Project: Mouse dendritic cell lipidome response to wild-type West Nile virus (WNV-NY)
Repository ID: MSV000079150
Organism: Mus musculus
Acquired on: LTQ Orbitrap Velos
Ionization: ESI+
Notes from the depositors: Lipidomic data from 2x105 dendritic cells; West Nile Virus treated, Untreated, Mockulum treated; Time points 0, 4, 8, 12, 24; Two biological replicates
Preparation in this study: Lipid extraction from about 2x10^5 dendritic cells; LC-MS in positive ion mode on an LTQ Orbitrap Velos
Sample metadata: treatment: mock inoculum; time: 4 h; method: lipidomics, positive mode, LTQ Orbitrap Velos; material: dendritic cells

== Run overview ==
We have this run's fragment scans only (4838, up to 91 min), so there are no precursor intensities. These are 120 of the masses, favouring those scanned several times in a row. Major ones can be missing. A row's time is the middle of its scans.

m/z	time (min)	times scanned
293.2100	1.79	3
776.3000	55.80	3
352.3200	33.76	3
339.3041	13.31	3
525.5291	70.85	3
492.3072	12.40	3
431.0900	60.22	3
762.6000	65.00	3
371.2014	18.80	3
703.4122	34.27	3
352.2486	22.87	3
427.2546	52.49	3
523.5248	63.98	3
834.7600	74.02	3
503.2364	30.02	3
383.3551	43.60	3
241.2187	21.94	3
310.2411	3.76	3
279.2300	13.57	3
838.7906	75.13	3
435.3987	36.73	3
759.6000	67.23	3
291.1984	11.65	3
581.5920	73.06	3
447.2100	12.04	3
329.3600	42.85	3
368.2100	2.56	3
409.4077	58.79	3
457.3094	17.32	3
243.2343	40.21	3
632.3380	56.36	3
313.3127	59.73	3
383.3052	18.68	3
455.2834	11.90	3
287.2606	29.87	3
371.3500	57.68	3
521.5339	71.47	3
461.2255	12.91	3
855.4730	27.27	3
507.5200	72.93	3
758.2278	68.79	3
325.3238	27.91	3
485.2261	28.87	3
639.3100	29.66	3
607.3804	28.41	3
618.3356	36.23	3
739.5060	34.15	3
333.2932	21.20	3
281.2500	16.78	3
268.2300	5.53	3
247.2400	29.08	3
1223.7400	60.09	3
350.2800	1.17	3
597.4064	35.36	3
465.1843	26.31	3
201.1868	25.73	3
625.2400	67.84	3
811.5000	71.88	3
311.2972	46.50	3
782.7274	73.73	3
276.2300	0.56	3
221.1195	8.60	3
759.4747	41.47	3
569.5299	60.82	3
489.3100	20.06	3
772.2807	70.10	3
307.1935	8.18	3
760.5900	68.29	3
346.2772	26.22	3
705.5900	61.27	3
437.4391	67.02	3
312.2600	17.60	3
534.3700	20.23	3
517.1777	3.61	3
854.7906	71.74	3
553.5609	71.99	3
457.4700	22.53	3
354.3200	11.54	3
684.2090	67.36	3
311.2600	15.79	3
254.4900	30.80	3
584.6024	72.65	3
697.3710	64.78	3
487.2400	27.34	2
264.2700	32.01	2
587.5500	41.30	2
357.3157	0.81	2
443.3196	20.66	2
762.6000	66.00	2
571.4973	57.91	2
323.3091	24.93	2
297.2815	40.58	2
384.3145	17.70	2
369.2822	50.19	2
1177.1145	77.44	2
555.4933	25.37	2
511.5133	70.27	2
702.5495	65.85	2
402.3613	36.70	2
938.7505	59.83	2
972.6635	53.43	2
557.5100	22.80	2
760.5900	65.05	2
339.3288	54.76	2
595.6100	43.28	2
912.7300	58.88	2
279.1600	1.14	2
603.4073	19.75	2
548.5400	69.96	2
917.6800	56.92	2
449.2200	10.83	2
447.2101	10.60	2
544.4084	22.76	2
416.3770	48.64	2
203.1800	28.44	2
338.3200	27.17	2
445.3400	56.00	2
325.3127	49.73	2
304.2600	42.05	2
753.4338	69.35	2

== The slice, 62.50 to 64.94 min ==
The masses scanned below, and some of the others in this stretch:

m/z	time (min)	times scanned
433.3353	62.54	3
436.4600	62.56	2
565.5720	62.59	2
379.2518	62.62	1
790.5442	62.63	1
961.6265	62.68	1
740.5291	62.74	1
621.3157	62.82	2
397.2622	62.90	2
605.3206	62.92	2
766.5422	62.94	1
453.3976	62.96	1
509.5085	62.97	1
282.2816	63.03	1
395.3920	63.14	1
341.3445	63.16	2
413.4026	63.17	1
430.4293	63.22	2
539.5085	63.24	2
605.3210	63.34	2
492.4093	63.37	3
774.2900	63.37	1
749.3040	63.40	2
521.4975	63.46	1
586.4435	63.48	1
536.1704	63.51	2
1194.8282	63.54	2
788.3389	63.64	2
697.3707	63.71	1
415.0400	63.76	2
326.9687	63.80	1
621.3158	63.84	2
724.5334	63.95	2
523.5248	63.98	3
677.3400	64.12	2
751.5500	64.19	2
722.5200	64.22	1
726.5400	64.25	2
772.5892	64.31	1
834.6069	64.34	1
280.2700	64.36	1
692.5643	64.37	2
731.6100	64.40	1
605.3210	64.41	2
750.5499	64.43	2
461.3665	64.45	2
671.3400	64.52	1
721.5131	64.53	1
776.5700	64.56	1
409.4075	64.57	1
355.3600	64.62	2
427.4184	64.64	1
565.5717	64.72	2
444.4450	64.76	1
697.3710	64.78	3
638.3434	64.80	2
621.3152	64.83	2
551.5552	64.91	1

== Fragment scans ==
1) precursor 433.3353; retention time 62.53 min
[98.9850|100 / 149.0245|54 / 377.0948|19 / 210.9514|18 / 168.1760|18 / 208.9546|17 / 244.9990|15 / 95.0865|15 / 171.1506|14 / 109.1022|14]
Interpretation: Ion formula probably C27H45O4+. This scan alone may not settle the call.

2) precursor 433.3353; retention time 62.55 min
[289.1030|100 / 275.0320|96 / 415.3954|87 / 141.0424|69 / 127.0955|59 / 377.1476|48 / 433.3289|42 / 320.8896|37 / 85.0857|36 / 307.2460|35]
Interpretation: Ion formula probably C27H45O4+. This scan alone may not settle the call. Some main peaks are unassigned, so the spectrum may be mixed.

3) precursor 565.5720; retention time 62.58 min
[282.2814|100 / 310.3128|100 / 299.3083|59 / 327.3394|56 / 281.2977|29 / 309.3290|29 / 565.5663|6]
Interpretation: [M+H]+ of C36H72N2O2; probably N-[2-(hexadecanoylamino)ethyl]octadecanamide, CCCCCCCCCCCCCCCCCC(=O)NCCNC(=O)CCCCCCCCCCCCCCC or a near isomer. Likely class: Fatty Acyls.
Fragment ions:
- 281.2977 = C18H37N2+
- 282.2814 = C18H36NO+
- 299.3083 = C18H39N2O+
- 309.3290 = C20H41N2+
- 310.3128 = C20H40NO+
- 327.3394 = C20H43N2O+
- 565.5663 = C36H73N2O2+ (precursor)

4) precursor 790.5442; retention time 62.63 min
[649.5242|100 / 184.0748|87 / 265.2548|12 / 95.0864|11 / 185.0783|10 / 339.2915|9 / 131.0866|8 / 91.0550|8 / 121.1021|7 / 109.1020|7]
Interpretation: The ion is C45H77NO8P+.
Fragment ions:
- 91.0550 = C7H7+
- 95.0864 = C7H11+
- 109.1020 = C8H13+
- 121.1021 = C9H13+
- 131.0866 = C10H11+
- 184.0748 = C5H15NO4P+
- 265.2548 = C18H33O+
- 339.2915 = C21H39O3+
- 649.5242 = C43H69O4+

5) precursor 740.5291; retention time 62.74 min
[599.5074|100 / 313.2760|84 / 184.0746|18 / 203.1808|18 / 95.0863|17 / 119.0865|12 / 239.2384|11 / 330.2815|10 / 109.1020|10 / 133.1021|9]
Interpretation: The ion is C41H75NO8P+. Likely class: Glycerophospholipids.
Fragment ions:
- 95.0863 = C7H11+
- 109.1020 = C8H13+
- 119.0865 = C9H11+
- 133.1021 = C10H13+
- 184.0746 = C5H15NO4P+
- 203.1808 = C15H23+
- 239.2384 = C16H31O+
- 313.2760 = C19H37O3+
- 330.2815 = C22H36NO+
- 599.5074 = C39H67O4+

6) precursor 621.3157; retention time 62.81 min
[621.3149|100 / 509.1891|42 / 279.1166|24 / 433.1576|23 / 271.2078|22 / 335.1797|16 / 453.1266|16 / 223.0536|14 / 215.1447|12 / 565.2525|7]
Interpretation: Ion C33H51O7P2+, likely [M+H]+ of C33H50O7P2; structure open. Likely class: Benzene and substituted derivatives.
Fragment ions:
- 215.1447 = C15H19O+
- 223.0536 = C11H12O3P+
- 271.2078 = C19H27O+
- 279.1166 = C15H20O3P+
- 335.1797 = C19H28O3P+
- 433.1576 = C19H31O7P2+
- 453.1266 = C21H27O7P2+
- 509.1891 = C25H35O7P2+
- 565.2525 = C29H43O7P2+ (C4H8 lost)
- 621.3149 = C33H51O7P2+ (precursor)

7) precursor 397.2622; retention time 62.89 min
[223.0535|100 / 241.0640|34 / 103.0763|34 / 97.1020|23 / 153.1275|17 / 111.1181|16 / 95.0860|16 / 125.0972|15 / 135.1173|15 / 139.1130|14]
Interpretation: Low-mass fragments fit 139.1130 C9H15O+, 135.1173 C10H15+, 125.0972 C8H13O+, 111.1181 C8H15+, 103.0763 C5H11O2+, 97.1020 C7H13+, 95.0860 C7H11+. Formula: undetermined. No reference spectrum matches.

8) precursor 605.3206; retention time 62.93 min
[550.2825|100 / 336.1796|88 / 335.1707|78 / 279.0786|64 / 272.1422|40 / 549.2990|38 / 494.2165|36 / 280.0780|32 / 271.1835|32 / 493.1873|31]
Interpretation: [M+H]+ of C33H50O6P2; probably Bis (2,4-di-tert-butylphenyl) pentaerythritol diphosphite, CC(C)(C)c1ccc(OP2OCC3(CO2)COP(Oc2ccc(C(C)(C)C)cc2C(C)(C)C)OC3)c(C(C)(C)C)c1 or a near isomer. Likely class: Benzene and substituted derivatives. This scan alone may not settle the call.
Fragment ions:
- 272.1422 = C17H20O3+•
- 550.2825 = C33H44O3P2+•
Chance of each structure for C33H50O6P2 [M+H]+:
- Bis (2,4-di-tert-butylphenyl) pentaerythritol diphosphite, CC(C)(C)c1ccc(OP2OCC3(CO2)COP(Oc2ccc(C(C)(C)C)cc2C(C)(C)C)OC3)c(C(C)(C)C)c1 0.24
- CC(C)(C)c1cccc(C(C)(C)C)c1OP1OCC2(CO1)COP(Oc1c(C(C)(C)C)cccc1C(C)(C)C)OC2 0.04
- CC(C)Cc1ccc(OP2OCC3(COP(Oc4ccc(C(C)(C)C)cc4CC(C)C)OC3)CO2)c(C(C)(C)C)c1 0.03
- other 0.69

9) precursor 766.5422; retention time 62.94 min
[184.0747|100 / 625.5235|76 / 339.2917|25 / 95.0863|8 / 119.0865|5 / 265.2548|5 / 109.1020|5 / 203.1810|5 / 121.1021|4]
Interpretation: The ion is C43H77NO8P+. Likely class: Glycerophospholipids.
Fragment ions:
- 95.0863 = C7H11+
- 109.1020 = C8H13+
- 119.0865 = C9H11+
- 121.1021 = C9H13+
- 184.0747 = C5H15NO4P+
- 203.1810 = C15H23+
- 265.2548 = C18H33O+
- 339.2917 = C21H39O3+
- 625.5235 = C41H69O4+

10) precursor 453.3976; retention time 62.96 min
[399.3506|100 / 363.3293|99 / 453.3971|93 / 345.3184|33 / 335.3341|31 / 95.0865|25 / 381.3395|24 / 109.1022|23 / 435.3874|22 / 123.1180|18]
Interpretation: The ion is C28H53O4+.
Fragment ions:
- 95.0865 = C7H11+
- 109.1022 = C8H13+
- 123.1180 = C9H15+
- 335.3341 = C23H43O+
- 363.3293 = C24H43O2+ (C4H10O2 lost)
- 381.3395 = C24H45O3+ (C4H8O lost)
- 399.3506 = C24H47O4+ (C4H6 lost)
- 435.3874 = C28H51O3+ (H2O lost)
- 453.3971 = C28H53O4+ (precursor)

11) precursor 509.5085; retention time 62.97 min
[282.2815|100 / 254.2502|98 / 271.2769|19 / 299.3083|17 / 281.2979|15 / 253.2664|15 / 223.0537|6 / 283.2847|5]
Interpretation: Ion C32H65N2O2+, likely [M+H]+ of C32H64N2O2; structure open. Likely class: Fatty Acyls.
Fragment ions:
- 253.2664 = C16H33N2+
- 254.2502 = C16H32NO+
- 271.2769 = C16H35N2O+
- 281.2979 = C18H37N2+
- 282.2815 = C18H36NO+
- 299.3083 = C18H39N2O+
Chance of each structure for C32H64N2O2 [M+H]+:
- N-[2-(tetradecanoylamino)ethyl]hexadecanamide, CCCCCCCCCCCCCCCC(=O)NCCNC(=O)CCCCCCCCCCCCC 0.50
- other 0.50

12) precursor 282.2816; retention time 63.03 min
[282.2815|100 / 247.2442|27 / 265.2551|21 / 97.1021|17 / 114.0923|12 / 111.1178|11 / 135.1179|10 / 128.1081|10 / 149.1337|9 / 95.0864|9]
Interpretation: The ion is C18H36NO+. Likely class: Fatty Acyls.
Fragment ions:
- 95.0864 = C7H11+
- 97.1021 = C7H13+
- 111.1178 = C8H15+
- 114.0923 = C6H12NO+
- 128.1081 = C7H14NO+
- 135.1179 = C10H15+
- 149.1337 = C11H17+
- 247.2442 = C18H31+ (H2O + NH3 lost)
- 265.2551 = C18H33O+ (NH3 lost)
- 282.2815 = C18H36NO+ (precursor)

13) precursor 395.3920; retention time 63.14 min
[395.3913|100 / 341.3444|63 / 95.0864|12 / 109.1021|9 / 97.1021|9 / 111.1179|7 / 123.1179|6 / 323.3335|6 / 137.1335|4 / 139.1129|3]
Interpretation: Ion formula probably C26H51O2+.
Fragment ions:
- 95.0864 = C7H11+
- 97.1021 = C7H13+
- 109.1021 = C8H13+
- 111.1179 = C8H15+
- 123.1179 = C9H15+
- 137.1335 = C10H17+
- 139.1129 = C9H15O+
- 323.3335 = C22H43O+ (C4H8O lost)
- 341.3444 = C22H45O2+ (C4H6 lost)
- 395.3913 = C26H51O2+ (precursor)

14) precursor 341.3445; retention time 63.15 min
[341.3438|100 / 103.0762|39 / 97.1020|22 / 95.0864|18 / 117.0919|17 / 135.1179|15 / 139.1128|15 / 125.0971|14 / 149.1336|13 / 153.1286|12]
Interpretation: The ion is C22H45O2+. Likely class: Fatty Acyls.
Fragment ions:
- 95.0864 = C7H11+
- 97.1020 = C7H13+
- 103.0762 = C5H11O2+
- 117.0919 = C6H13O2+
- 125.0971 = C8H13O+
- 135.1179 = C10H15+
- 139.1128 = C9H15O+
- 149.1336 = C11H17+
- 153.1286 = C10H17O+
- 341.3438 = C22H45O2+ (precursor)

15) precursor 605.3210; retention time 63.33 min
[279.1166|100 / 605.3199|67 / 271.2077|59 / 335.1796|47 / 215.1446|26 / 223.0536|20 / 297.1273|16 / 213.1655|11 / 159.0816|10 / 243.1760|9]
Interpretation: C33H50O6P2, seen as [M+H]+. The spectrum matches Bis (2,4-di-tert-butylphenyl) pentaerythritol diphosphite, CC(C)(C)c1ccc(OP2OCC3(CO2)COP(Oc2ccc(C(C)(C)C)cc2C(C)(C)C)OC3)c(C(C)(C)C)c1 (MSI level 2).
Fragment ions:
- 159.0816 = C11H11O+
- 213.1655 = C16H21+
- 215.1446 = C15H19O+
- 223.0536 = C11H12O3P+
- 243.1760 = C17H23O+
- 271.2077 = C19H27O+
- 279.1166 = C15H20O3P+
- 335.1796 = C19H28O3P+
- 605.3199 = C33H51O6P2+ (precursor)

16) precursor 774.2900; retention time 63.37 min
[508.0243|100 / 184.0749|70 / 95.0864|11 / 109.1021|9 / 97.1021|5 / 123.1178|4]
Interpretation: Low-mass fragments fit 109.1021 C8H13+, 97.1021 C7H13+, 95.0864 C7H11+. Formula: undetermined. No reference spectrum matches.

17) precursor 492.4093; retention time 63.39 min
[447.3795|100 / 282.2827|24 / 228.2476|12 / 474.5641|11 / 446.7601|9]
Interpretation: Ion formula probably C30H54NO4+.

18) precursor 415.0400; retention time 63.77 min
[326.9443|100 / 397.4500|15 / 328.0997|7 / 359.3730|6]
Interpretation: Likely inorganic or metal-containing ion. This scan alone may not settle the call.

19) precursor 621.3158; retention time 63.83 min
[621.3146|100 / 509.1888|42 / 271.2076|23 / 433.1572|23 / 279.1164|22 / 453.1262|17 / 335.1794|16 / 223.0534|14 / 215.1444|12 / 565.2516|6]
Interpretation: Ion C33H51O7P2+, likely [M+H]+ of C33H50O7P2; structure open. Likely class: Benzene and substituted derivatives.
Fragment ions:
- 215.1444 = C15H19O+
- 223.0534 = C11H12O3P+
- 271.2076 = C19H27O+
- 279.1164 = C15H20O3P+
- 335.1794 = C19H28O3P+
- 433.1572 = C19H31O7P2+
- 453.1262 = C21H27O7P2+
- 509.1888 = C25H35O7P2+
- 565.2516 = C29H43O7P2+ (C4H8 lost)
- 621.3146 = C33H51O7P2+ (precursor)

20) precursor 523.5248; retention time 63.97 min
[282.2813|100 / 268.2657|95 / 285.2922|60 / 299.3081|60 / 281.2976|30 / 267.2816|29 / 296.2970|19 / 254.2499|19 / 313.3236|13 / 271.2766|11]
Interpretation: Ion C33H67N2O2+, likely [M+H]+ of C33H66N2O2; structure open. Likely class: Fatty Acyls.
Fragment ions:
- 254.2499 = C16H32NO+
- 267.2816 = C17H35N2+
- 268.2657 = C17H34NO+
- 271.2766 = C16H35N2O+
- 281.2976 = C18H37N2+
- 282.2813 = C18H36NO+
- 285.2922 = C17H37N2O+
- 296.2970 = C19H38NO+
- 299.3081 = C18H39N2O+
- 313.3236 = C19H41N2O+
Chance of each structure for C33H66N2O2 [M+H]+:
- N-[(hexadecanoylamino)methyl]hexadecanamide, CCCCCCCCCCCCCCCC(=O)NCNC(=O)CCCCCCCCCCCCCCC 0.11
- CCCCCCCCCCCCCCCC(=O)NCCNC(=O)CCCCCCCCCCCCCC (in silico) 0.07
- N-[3-(pentadecanoylamino)propyl]pentadecanamide, CCCCCCCCCCCCCCC(=O)NCCCNC(=O)CCCCCCCCCCCCCC 0.04
- other 0.78

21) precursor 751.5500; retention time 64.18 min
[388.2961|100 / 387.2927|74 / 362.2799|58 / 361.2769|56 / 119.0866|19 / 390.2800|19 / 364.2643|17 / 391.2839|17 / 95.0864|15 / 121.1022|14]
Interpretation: The ion is C43H77NO7P+. Likely class: Glycerophospholipids. The selected precursor is its M+1 isotope peak.

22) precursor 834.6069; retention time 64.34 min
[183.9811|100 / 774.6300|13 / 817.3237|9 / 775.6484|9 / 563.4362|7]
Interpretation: Tentatively the lipid PC 40:6 (C48H84NO8P, [M+H]+).

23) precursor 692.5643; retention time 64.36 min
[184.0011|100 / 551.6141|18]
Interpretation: Ion formula probably C38H79NO7P+.
Fragment ions:
- 184.0011 = C3H7NO6P+

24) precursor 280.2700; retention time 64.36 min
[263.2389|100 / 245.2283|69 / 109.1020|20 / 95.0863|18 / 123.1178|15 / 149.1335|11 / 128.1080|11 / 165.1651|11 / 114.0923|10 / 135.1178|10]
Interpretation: Formula: undetermined. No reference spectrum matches.

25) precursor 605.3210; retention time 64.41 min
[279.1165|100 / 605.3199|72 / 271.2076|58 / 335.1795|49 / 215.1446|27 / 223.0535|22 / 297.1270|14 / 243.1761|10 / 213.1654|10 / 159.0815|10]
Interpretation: Putatively Bis (2,4-di-tert-butylphenyl) pentaerythritol diphosphite (C33H50O6P2, [M+H]+): CC(C)(C)c1cc(C(C)(C)C)ccc1OP1OCC2(CO1)COP(Oc1ccc(C(C)(C)C)cc1C(C)(C)C)OC2.
Fragment ions:
- 159.0815 = C11H11O+
- 213.1654 = C16H21+
- 215.1446 = C15H19O+
- 223.0535 = C11H12O3P+
- 243.1761 = C17H23O+
- 271.2076 = C19H27O+
- 279.1165 = C15H20O3P+
- 335.1795 = C19H28O3P+
- 605.3199 = C33H51O6P2+ (precursor)

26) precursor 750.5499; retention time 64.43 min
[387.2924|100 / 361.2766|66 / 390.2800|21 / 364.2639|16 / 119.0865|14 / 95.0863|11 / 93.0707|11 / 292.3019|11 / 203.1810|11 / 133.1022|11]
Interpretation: The ion is C43H77NO7P+.
Fragment ions:
- 93.0707 = C7H9+
- 95.0863 = C7H11+
- 119.0865 = C9H11+
- 133.1022 = C10H13+
- 203.1810 = C15H23+
- 292.3019 = C20H38N+
- 361.2766 = C23H37O3+
- 364.2639 = C18H39NO4P+
- 387.2924 = C25H39O3+
- 390.2800 = C20H41NO4P+

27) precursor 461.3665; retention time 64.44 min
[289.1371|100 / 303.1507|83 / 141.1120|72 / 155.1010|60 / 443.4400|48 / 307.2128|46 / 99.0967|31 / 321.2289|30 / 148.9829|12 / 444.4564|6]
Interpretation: Ion formula probably C29H49O4+. This scan alone may not settle the call. Some main peaks are unassigned, so the spectrum may be mixed.

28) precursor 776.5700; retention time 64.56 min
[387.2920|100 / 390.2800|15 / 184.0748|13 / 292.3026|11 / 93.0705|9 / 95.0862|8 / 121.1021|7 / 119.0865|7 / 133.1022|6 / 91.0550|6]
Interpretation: The ion is C45H79NO7P+.
Fragment ions:
- 91.0550 = C7H7+
- 93.0705 = C7H9+
- 95.0862 = C7H11+
- 119.0865 = C9H11+
- 121.1021 = C9H13+
- 133.1022 = C10H13+
- 184.0748 = C5H15NO4P+
- 292.3026 = C20H38N+
- 387.2920 = C25H39O3+
- 390.2800 = C20H41NO4P+

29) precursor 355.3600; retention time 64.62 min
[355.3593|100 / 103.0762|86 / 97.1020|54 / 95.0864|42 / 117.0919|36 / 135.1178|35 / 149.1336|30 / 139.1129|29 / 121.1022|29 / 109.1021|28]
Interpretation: The ion is C23H47O2+.
Fragment ions:
- 95.0864 = C7H11+
- 97.1020 = C7H13+
- 103.0762 = C5H11O2+
- 109.1021 = C8H13+
- 117.0919 = C6H13O2+
- 121.1022 = C9H13+
- 135.1178 = C10H15+
- 139.1129 = C9H15O+
- 149.1336 = C11H17+
- 355.3593 = C23H47O2+ (precursor)

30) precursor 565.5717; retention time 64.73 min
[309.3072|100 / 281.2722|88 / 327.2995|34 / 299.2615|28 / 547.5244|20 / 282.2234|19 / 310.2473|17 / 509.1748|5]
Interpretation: The ion is C36H73N2O2+. This scan alone may not settle the call.

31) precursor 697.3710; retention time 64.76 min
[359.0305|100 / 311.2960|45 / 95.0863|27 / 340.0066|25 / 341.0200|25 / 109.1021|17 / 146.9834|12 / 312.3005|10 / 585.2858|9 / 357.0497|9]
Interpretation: Likely siloxane background ion.

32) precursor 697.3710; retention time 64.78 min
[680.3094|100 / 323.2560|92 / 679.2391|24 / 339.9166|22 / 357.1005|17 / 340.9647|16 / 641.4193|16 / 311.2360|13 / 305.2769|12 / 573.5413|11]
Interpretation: Ion formula probably C32H57O16+.

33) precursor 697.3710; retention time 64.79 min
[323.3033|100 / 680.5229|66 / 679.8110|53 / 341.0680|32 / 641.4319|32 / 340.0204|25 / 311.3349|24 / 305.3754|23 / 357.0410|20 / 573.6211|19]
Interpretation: Likely siloxane background ion. This scan alone may not settle the call.

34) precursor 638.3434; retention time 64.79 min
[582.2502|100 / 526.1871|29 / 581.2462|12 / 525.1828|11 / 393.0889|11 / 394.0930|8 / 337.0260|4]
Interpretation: Ion formula probably C33H54NO7P2+. This ion alone may not settle the call. Some main peaks are unassigned, so the spectrum may be mixed.

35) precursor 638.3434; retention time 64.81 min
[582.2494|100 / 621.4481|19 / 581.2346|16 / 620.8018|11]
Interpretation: Ion formula probably C33H54NO7P2+. This ion alone may not settle the call. Some main peaks are unassigned, so the spectrum may be mixed.

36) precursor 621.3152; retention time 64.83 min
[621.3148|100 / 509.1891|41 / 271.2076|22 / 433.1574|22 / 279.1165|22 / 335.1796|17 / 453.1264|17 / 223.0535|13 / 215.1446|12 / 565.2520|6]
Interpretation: Ion C33H51O7P2+, likely [M+H]+ of C33H50O7P2; structure open. Likely class: Benzene and substituted derivatives.
Fragment ions:
- 215.1446 = C15H19O+
- 223.0535 = C11H12O3P+
- 271.2076 = C19H27O+
- 279.1165 = C15H20O3P+
- 335.1796 = C19H28O3P+
- 433.1574 = C19H31O7P2+
- 453.1264 = C21H27O7P2+
- 509.1891 = C25H35O7P2+
- 565.2520 = C29H43O7P2+ (C4H8 lost)
- 621.3148 = C33H51O7P2+ (precursor)

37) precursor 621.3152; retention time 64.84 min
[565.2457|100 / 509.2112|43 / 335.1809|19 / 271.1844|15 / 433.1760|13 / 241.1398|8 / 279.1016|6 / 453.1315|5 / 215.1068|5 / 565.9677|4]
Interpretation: The ion is C33H51O7P2+. This scan alone may not settle the call.

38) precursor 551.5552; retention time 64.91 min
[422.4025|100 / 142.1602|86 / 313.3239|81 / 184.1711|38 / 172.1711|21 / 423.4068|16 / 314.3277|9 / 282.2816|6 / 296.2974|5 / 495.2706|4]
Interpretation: Ion C35H71N2O2+, likely [M+H]+ of C35H70N2O2; structure open. Likely class: Fatty Acyls.
Fragment ions:
- 142.1602 = C9H20N+
- 172.1711 = C10H22NO+
- 184.1711 = C11H22NO+
- 282.2816 = C18H36NO+
- 296.2974 = C19H38NO+
- 313.3239 = C19H41N2O+
- 422.4025 = C27H52NO2+

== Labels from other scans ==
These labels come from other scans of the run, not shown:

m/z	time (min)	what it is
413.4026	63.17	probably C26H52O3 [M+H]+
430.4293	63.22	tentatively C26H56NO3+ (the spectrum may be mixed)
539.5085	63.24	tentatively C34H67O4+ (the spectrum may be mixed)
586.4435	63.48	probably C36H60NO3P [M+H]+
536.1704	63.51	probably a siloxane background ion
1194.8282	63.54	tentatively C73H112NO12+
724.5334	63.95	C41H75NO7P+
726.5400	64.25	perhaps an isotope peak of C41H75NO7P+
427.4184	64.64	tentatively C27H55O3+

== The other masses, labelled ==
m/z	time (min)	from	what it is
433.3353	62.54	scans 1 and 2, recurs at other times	tentatively C27H45O4+ (perhaps background, or a peak's tail)
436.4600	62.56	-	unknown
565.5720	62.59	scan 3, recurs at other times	likely N-[2-(hexadecanoylamino)ethyl]octadecanamide or an isomer, C36H72N2O2 [M+H]+, usually a lab contaminant (perhaps background, or a peak's tail)
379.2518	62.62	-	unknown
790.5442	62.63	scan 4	C45H77NO8P+
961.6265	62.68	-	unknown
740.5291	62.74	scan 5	C41H75NO8P+
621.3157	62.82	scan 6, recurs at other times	probably C33H50O7P2 [M+H]+ (perhaps background, or a peak's tail)
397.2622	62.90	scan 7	unknown
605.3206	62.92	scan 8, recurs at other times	likely Bis (2,4-di-tert-butylphenyl) pentaerythritol diphosphite or an isomer, C33H50O6P2 [M+H]+, usually a lab contaminant (perhaps background, or a peak's tail)
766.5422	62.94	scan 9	C43H77NO8P+
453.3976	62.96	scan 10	C28H53O4+
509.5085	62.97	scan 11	probably C32H64N2O2 [M+H]+
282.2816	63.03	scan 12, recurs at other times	C18H36NO+ (perhaps background, or a peak's tail)
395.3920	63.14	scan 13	tentatively C26H51O2+
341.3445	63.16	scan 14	C22H45O2+
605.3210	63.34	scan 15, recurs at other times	putatively Bis (2,4-di-tert-butylphenyl) pentaerythritol diphosphite, C33H50O6P2 [M+H]+, usually a lab contaminant (perhaps background, or a peak's tail)
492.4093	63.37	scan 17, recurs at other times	tentatively C30H54NO4+ (perhaps background, or a peak's tail)
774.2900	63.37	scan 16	unknown
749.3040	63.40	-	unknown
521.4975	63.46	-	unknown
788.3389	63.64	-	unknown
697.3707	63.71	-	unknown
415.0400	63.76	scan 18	probably an inorganic or metal-containing ion
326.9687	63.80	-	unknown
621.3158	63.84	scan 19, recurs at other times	probably C33H50O7P2 [M+H]+ (perhaps background, or a peak's tail)
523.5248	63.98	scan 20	probably C33H66N2O2 [M+H]+
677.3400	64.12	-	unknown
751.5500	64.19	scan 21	perhaps an isotope peak of C43H77NO7P+
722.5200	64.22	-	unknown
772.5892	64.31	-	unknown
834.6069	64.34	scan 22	tentatively PC 40:6, C48H84NO8P [M+H]+
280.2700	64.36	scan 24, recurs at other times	unknown (perhaps background, or a peak's tail)
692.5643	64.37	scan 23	tentatively C38H79NO7P+
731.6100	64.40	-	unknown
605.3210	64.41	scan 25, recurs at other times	putatively Bis (2,4-di-tert-butylphenyl) pentaerythritol diphosphite, C33H50O6P2 [M+H]+, usually a lab contaminant (perhaps background, or a peak's tail)
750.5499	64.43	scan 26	C43H77NO7P+
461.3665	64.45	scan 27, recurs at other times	tentatively C29H49O4+ (the spectrum may be mixed) (perhaps background, or a peak's tail)
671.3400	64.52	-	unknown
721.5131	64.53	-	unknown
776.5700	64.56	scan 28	C45H79NO7P+
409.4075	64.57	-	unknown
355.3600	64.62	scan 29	C23H47O2+
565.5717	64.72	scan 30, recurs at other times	probably C36H73N2O2+ (perhaps background, or a peak's tail)
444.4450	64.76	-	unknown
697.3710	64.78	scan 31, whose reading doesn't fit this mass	unknown
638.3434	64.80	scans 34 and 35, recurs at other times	tentatively C33H54NO7P2+ (the spectrum may be mixed) (perhaps background, or a peak's tail)
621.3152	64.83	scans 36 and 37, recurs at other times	probably C33H50O7P2 [M+H]+ (perhaps background, or a peak's tail)
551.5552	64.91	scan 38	probably C35H70N2O2 [M+H]+